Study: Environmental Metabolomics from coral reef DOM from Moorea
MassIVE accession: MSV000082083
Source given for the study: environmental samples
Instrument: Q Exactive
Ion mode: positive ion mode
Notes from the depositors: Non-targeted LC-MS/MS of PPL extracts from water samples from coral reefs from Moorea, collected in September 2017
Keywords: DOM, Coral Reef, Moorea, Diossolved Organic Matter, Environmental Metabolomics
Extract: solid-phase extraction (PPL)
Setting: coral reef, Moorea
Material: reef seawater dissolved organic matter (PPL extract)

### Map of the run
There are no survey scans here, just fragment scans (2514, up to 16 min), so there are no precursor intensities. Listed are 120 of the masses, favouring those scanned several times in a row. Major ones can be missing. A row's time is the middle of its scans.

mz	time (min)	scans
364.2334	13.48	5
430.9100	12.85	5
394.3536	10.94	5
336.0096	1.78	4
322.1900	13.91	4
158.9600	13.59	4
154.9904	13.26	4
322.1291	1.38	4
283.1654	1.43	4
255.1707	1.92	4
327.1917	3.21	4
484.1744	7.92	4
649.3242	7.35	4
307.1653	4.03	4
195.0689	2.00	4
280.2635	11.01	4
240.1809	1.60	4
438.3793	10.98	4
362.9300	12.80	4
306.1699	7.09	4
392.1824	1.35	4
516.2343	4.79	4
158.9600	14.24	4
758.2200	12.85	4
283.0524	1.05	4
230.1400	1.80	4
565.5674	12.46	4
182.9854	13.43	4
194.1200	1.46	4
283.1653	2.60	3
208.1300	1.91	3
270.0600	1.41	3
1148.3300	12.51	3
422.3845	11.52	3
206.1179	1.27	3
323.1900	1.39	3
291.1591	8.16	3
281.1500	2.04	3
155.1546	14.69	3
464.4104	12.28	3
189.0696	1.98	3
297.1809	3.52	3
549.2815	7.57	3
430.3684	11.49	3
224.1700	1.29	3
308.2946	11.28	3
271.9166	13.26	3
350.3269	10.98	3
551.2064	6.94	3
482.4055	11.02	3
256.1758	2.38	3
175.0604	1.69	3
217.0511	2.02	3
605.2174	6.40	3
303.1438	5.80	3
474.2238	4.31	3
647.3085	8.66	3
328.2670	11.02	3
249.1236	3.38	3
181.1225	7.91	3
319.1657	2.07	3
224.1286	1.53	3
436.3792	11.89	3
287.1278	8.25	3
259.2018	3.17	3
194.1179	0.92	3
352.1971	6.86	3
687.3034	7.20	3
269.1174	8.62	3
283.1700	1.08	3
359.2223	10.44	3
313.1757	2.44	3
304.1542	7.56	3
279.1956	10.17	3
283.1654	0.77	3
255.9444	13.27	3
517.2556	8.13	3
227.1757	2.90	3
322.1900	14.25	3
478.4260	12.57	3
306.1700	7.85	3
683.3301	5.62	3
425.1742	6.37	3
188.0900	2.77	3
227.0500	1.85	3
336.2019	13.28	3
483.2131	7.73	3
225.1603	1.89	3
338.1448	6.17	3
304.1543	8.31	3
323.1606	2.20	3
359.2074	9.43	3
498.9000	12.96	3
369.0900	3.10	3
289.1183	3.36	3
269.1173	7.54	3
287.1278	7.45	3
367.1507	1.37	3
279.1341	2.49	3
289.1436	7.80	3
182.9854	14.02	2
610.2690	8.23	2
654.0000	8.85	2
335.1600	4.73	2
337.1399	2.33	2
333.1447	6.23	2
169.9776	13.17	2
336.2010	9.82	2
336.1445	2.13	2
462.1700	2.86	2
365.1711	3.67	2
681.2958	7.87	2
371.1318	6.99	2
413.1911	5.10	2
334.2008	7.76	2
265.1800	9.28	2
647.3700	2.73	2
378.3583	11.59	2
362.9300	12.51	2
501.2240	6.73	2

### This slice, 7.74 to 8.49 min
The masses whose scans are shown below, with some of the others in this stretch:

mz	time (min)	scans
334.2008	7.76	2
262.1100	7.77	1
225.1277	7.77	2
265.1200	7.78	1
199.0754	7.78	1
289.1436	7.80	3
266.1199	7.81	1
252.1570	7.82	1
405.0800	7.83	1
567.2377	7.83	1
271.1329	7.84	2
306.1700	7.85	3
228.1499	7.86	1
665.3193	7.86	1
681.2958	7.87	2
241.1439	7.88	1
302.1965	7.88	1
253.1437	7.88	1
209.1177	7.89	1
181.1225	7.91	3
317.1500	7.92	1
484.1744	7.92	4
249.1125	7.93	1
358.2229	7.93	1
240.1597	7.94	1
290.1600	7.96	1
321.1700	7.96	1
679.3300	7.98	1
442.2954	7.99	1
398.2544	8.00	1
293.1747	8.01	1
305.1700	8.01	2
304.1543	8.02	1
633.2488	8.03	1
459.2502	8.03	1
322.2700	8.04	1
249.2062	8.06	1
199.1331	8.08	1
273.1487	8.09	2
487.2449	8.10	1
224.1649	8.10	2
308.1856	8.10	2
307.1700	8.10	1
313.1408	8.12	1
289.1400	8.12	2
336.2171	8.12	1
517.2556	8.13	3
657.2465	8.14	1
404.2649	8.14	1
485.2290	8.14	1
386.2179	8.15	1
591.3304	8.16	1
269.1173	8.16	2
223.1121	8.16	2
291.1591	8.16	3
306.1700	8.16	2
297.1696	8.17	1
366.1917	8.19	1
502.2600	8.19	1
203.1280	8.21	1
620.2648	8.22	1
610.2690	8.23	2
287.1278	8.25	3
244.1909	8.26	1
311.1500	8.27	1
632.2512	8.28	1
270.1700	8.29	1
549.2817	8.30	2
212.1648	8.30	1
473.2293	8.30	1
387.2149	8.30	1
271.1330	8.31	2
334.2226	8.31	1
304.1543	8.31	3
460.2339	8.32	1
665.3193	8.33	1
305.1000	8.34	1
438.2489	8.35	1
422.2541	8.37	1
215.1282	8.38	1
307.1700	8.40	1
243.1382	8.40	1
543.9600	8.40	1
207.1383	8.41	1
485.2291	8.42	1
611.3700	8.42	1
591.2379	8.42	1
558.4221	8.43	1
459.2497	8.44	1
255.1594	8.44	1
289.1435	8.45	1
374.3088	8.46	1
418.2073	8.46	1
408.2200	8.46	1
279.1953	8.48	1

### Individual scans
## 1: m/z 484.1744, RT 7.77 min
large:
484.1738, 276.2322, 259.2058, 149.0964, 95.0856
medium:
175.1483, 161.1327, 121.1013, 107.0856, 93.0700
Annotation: Fragments with one fitting formula: 161.1327 C12H17+, 149.0964 C10H13O+, 107.0856 C8H11+, 95.0856 C7H11+, 93.0700 C7H9+. Formula candidates: C21H30N3O8S+, score 0.10. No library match.

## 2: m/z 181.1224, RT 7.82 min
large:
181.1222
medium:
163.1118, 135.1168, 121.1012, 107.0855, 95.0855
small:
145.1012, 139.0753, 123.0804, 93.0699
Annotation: The precursor loses H2O (water) to 163.1118, H4O2 (two waters) to 145.1012, CH2O2 (formic acid (or H2O + CO)) to 135.1168. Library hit: Dihydroactinidiolide; C11H16O2; [M+H]+; O1C(=O)C=C2C(C)(C)CCCC12C.

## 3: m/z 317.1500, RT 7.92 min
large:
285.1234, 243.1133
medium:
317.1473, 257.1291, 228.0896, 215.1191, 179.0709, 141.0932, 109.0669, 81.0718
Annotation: Mass differences fit CH4O to 285.1234, C2H4O2 to 257.1291. Peaks explained: 285.1234 C16H17N2O3+, 243.1133 C14H15N2O2+. Ion C17H21N2O4+, likely [M+H]+ of C17H20N2O4; structure open.

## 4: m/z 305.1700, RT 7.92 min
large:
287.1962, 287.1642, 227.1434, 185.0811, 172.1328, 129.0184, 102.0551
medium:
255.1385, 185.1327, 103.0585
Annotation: Fragments with one fitting formula: 102.0551 C4H8NO2+. No confident formula. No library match.

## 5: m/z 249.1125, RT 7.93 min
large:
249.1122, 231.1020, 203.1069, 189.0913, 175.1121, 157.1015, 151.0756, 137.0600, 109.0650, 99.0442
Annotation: Fragments: 231.1020 C14H15O3+, 109.0650 C7H9O+, 99.0442 C5H7O2+. Ion formula C14H17O4+; adduct and structure open.

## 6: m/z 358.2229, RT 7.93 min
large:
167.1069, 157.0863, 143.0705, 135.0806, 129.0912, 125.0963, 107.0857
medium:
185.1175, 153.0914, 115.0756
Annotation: Tentative composition C18H32NO6+. This ion alone may not settle the call.

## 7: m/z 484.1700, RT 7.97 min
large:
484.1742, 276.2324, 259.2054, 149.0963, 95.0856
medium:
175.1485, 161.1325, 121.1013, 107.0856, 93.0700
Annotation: Fragments with one fitting formula: 161.1325 C12H17+, 149.0963 C10H13O+, 107.0856 C8H11+, 95.0856 C7H11+, 93.0700 C7H9+. No confident formula. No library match.

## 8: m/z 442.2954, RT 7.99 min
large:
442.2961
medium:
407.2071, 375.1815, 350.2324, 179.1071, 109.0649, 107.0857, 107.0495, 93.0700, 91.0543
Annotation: Assigned ions: 350.2324 C20H32NO4+, 91.0543 C7H7+. Tentative composition C27H40NO4+.

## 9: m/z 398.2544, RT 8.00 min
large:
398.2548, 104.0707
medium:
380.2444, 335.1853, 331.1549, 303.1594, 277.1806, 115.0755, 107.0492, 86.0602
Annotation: Fragments: 380.2444 C21H34NO5+, 335.1853 C19H27O5+, 303.1594 C18H23O4+, 107.0492 C7H7O+, 104.0707 C4H10NO2+, 86.0602 C4H8NO+. Ion formula C21H36NO6+; adduct and structure open.

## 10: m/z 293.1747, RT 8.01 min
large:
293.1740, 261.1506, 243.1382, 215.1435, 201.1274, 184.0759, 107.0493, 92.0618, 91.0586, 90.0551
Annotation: Fragments with one fitting formula: 107.0493 C7H7O+, 90.0551 C3H8NO2+. No confident formula. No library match.

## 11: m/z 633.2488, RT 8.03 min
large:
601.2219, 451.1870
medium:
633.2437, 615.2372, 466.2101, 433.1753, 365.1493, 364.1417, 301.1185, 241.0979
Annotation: Mass differences fit H2O to 615.2372, CH4O to 601.2219. No confident formula. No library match.

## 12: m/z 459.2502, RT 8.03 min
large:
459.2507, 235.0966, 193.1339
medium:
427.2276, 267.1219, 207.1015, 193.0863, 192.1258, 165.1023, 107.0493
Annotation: Tentative composition C25H35N2O6+. A better scan would help confirm this.

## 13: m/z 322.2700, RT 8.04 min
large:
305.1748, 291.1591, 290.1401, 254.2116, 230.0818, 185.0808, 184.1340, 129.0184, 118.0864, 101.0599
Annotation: Fragments with one fitting formula: 118.0864 C5H12NO2+, 101.0599 C5H9O2+. No confident formula. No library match.

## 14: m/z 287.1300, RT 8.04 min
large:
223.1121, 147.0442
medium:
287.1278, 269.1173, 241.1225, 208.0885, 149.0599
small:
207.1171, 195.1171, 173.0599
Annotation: Fragments: 269.1173 C17H17O3+, 241.1225 C16H17O2+, 223.1121 C16H15O+, 173.0599 C11H9O2+, 149.0599 C9H9O2+, 147.0442 C9H7O2+. Tentative composition C17H19O4+.

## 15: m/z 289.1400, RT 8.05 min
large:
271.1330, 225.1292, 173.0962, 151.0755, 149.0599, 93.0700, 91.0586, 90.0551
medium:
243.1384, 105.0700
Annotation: Fragment formulas: 149.0599 C9H9O2+, 93.0700 C7H9+, 90.0551 C3H8NO2+. Tentative composition C12H21N2O6+.

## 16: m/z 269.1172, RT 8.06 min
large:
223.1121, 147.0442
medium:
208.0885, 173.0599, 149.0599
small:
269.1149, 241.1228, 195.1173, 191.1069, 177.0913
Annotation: Peaks explained: 223.1121 C16H15O+, 149.0599 C9H9O2+, 147.0442 C9H7O2+. Ion formula C17H17O3+; adduct and structure open.

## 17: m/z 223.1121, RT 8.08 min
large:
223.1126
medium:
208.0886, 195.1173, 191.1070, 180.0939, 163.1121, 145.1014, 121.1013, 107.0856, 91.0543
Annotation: Assigned ions: 195.1173 C15H15+, 107.0856 C8H11+, 91.0543 C7H7+. Ion formula C16H15O+; adduct and structure open.

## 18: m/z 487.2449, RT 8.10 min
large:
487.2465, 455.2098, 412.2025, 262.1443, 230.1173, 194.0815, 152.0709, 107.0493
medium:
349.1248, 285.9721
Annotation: Ion formula C26H35N2O7+; adduct and structure open. A better scan would help confirm this.

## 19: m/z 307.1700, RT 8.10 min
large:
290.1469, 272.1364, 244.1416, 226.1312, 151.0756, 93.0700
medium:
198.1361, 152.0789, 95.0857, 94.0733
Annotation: Fragments with one fitting formula: 95.0857 C7H11+, 93.0700 C7H9+. No confident formula. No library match.

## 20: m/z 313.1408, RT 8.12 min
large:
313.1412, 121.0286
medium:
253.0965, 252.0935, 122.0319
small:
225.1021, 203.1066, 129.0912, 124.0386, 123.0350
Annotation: Ion formula C17H22NaO4+; adduct and structure open. This ion alone may not settle the call.

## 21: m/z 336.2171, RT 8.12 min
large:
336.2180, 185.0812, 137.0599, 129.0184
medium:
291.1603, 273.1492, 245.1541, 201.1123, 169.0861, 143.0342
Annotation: Peaks explained: 185.0812 C9H13O4+, 137.0599 C8H9O2+, 129.0184 C5H5O4+. Ion formula C19H30NO4+; adduct and structure open.

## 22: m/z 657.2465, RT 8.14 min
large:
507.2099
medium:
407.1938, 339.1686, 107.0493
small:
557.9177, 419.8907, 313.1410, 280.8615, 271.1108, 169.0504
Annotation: Fragments with one fitting formula: 107.0493 C7H7O+. Formula candidates: C24H41N4O17+, score 0.11. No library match.

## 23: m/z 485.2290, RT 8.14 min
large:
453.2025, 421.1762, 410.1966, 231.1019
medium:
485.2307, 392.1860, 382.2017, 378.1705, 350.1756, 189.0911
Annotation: Assigned product ions: 453.2025 C25H29N2O6+, 410.1966 C24H28NO5+. Ion formula C26H33N2O7+; adduct and structure open.

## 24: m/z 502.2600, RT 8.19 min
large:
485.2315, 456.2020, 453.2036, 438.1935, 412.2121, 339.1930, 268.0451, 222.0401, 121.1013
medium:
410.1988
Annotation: Fragments with one fitting formula: 121.1013 C9H13+. No confident formula. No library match.

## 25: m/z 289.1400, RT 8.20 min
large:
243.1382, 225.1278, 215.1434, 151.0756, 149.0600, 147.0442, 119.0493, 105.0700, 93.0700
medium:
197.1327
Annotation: Fragments with one fitting formula: 105.0700 C8H9+, 93.0700 C7H9+. No confident formula. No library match.

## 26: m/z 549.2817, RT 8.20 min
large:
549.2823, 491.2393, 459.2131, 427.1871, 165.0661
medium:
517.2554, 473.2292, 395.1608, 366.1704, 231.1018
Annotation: Mass differences fit CH4O to 517.2554. No confident formula. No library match.

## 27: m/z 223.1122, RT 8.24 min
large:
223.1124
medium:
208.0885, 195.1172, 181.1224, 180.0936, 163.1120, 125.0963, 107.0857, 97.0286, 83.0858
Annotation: Mass differences fit CO to 195.1172. Peaks explained: 195.1172 C15H15+, 107.0857 C8H11+. Ion formula C16H15O+; adduct and structure open.

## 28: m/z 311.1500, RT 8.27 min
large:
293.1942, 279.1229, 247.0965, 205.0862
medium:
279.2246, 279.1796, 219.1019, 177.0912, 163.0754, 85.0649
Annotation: Mass differences fit CH4O to 279.1229. Tentative composition C16H23O6+. This ion alone may not settle the call.

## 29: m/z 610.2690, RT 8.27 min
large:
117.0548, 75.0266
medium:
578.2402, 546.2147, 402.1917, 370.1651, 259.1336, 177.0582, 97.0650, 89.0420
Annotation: Formula candidates: C30H44NO10S+, score 0.54. Under C30H44NO10S+: assigned product ions: 370.1651 C21H24NO5+, 117.0548 C5H9O3+, 97.0650 C6H9O+, 75.0266 C3H7S+. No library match.

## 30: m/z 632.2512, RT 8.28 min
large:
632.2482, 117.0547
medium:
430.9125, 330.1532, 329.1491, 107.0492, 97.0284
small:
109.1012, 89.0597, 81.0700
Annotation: Fragments with one fitting formula: 117.0547 C5H9O3+, 107.0492 C7H7O+, 97.0284 C5H5O2+, 89.0597 C4H9O2+, 81.0700 C6H9+. No confident formula. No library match.

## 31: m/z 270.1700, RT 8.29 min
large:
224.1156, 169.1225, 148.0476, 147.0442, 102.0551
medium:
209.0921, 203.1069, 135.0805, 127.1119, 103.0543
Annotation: Ion formula C14H24NO4+; adduct and structure open. A better scan would help confirm this.

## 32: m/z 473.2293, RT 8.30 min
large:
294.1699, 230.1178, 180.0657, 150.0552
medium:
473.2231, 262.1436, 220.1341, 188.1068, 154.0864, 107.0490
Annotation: Assigned product ions: 294.1699 C16H24NO4+, 180.0657 C9H10NO3+, 150.0552 C8H8NO2+. Tentative composition C25H33N2O7+.

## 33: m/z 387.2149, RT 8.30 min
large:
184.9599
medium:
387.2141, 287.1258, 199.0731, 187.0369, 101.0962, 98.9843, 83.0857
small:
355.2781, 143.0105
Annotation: Tentative composition C21H32NaO5+. This ion alone may not settle the call. Much of the strong signal is not assigned to this ion.

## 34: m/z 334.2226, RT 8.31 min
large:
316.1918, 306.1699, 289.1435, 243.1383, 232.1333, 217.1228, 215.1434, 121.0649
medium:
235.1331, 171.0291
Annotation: Ion formula C16H32NO6+; adduct and structure open. A better scan would help confirm this.

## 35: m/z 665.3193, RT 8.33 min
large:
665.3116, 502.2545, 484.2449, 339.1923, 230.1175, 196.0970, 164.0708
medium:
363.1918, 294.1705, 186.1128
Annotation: No confident formula. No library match.

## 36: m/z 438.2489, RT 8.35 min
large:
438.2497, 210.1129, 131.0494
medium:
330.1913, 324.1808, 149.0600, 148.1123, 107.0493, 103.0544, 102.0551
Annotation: Peaks explained: 324.1808 C17H26NO5+, 210.1129 C11H16NO3+, 149.0600 C9H9O2+, 148.1123 C10H14N+, 131.0494 C9H7O+, 103.0544 C8H7+. Tentative composition C23H36NO7+.

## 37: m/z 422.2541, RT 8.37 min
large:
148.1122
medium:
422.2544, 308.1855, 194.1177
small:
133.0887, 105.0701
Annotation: Assigned ions: 308.1855 C17H26NO4+, 194.1177 C11H16NO2+, 148.1122 C10H14N+. Tentative composition C23H36NO6+.

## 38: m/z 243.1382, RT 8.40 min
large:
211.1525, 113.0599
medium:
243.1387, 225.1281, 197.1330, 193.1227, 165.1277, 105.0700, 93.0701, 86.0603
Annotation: Fragment formulas: 225.1281 C16H17O+, 193.1227 C12H17O2+, 113.0599 C6H9O2+, 93.0701 C7H9+. Ion formula C16H19O2+; adduct and structure open.

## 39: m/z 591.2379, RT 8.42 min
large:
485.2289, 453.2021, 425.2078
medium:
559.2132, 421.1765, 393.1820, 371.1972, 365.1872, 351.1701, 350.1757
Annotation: Formula candidates: C29H39N2O9S+, score 0.25. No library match.

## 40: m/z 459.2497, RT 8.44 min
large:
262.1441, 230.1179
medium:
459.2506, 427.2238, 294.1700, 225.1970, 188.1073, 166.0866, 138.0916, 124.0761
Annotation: Fragment formulas: 262.1441 C15H20NO3+, 230.1179 C14H16NO2+. Ion C25H35N2O6+, likely [M+H]+ of C25H34N2O6; structure open.

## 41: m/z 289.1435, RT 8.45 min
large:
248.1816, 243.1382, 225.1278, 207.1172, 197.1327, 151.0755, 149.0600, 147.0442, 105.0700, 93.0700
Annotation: Mass differences fit CH2O2 to 243.1382, CH2O2 + H2O to 225.1278. Peaks explained: 225.1278 C16H17O+, 151.0755 C9H11O2+, 147.0442 C9H7O2+, 93.0700 C7H9+. Ion C17H21O4+, likely [M+H]+ of C17H20O4; structure open.

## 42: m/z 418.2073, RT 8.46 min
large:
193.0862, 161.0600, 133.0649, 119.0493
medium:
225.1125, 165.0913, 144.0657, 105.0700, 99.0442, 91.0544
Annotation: Fragments: 193.0862 C11H13O3+, 161.0600 C10H9O2+, 133.0649 C9H9O+, 119.0493 C8H7O+. Ion formula C19H32NO9+; adduct and structure open.

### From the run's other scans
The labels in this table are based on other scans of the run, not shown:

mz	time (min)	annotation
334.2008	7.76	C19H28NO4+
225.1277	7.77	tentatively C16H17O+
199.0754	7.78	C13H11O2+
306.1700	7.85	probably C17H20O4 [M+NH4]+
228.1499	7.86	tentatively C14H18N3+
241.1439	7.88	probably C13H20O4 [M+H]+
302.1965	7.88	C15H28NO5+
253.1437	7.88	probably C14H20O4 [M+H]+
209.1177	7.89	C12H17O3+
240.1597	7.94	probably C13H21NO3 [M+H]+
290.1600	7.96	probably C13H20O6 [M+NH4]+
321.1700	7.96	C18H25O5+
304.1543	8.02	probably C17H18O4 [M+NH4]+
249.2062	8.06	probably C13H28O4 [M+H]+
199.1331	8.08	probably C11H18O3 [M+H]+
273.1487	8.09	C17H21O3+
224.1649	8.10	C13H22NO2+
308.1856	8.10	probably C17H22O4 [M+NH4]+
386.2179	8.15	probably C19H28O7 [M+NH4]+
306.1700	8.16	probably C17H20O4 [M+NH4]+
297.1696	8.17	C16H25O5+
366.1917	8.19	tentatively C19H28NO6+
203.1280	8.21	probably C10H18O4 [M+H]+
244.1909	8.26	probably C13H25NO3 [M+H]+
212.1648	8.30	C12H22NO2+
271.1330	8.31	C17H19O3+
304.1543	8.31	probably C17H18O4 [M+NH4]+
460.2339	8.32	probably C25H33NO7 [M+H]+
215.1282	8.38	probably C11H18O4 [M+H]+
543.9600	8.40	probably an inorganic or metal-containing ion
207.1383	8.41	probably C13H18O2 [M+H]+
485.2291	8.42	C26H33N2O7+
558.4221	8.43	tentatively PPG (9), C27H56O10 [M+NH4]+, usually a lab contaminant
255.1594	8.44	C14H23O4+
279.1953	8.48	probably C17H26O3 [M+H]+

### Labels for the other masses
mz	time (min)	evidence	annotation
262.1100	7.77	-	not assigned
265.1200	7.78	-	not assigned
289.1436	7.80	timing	probably [M+H]+ of the molecule that gives 306.1700 (C17H20O4)
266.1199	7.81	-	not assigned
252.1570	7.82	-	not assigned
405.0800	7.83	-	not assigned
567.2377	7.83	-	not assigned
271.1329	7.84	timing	probably [M+H-H2O]+ of the molecule that gives 306.1700 (C17H20O4)
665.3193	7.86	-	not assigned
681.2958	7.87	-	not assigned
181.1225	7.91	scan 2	putatively Dihydroactinidiolide, C11H16O2 [M+H]+
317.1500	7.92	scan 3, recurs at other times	probably C17H20N2O4 [M+H]+ (perhaps background, or a peak's tail)
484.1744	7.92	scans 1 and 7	not assigned
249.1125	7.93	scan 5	C14H17O4+
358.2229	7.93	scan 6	tentatively C18H32NO6+
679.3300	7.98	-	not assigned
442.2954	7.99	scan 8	tentatively C27H40NO4+
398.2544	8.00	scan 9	C21H36NO6+
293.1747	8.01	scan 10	not assigned
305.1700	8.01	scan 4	not assigned
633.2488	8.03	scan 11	not assigned
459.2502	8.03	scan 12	tentatively C25H35N2O6+
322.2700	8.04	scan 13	not assigned
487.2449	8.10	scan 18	probably C26H35N2O7+
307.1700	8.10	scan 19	not assigned
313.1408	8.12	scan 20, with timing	probably [M+Na]+ of the molecule that gives 308.1856 (C17H22O4)
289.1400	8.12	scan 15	tentatively C12H21N2O6+
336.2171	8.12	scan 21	C19H30NO4+
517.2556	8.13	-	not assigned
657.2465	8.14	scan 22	not assigned
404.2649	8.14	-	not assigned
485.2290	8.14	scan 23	C26H33N2O7+
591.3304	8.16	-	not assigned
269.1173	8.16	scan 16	C17H17O3+
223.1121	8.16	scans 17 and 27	C16H15O+
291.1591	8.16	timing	probably [M+H]+ of the molecule that gives 308.1856 (C17H22O4)
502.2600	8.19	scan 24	not assigned
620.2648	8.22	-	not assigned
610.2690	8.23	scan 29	not assigned
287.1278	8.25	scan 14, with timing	probably [M+H]+ of the molecule that gives 304.1543 (C17H18O4)
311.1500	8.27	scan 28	tentatively C16H23O6+
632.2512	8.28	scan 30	not assigned
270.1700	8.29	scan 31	probably C14H24NO4+
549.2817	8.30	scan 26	not assigned
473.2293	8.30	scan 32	tentatively C25H33N2O7+
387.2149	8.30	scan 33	tentatively C21H32NaO5+ (the spectrum may be mixed)
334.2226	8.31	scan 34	probably C16H32NO6+
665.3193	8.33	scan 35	not assigned
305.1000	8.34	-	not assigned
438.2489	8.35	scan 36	tentatively C23H36NO7+
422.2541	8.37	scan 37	tentatively C23H36NO6+
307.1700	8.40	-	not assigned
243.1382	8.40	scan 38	C16H19O2+
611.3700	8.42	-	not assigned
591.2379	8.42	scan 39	not assigned
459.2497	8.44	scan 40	probably C25H34N2O6 [M+H]+
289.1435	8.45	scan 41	probably C17H20O4 [M+H]+
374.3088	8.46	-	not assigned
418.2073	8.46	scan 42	C19H32NO9+
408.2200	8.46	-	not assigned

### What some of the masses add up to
- At 7.85 min, 3 masses probably come from one molecule, C17H20O4: 306.1700 [M+NH4]+, 289.1436 [M+H]+ and 271.1329 [M+H-H2O]+.
- At 8.10 min, 3 masses probably come from one molecule, C17H22O4: 308.1856 [M+NH4]+, 291.1591 [M+H]+ and 313.1408 [M+Na]+.
- At 8.31 min, 2 masses probably come from one molecule, C17H18O4: 304.1543 [M+NH4]+ and 287.1278 [M+H]+.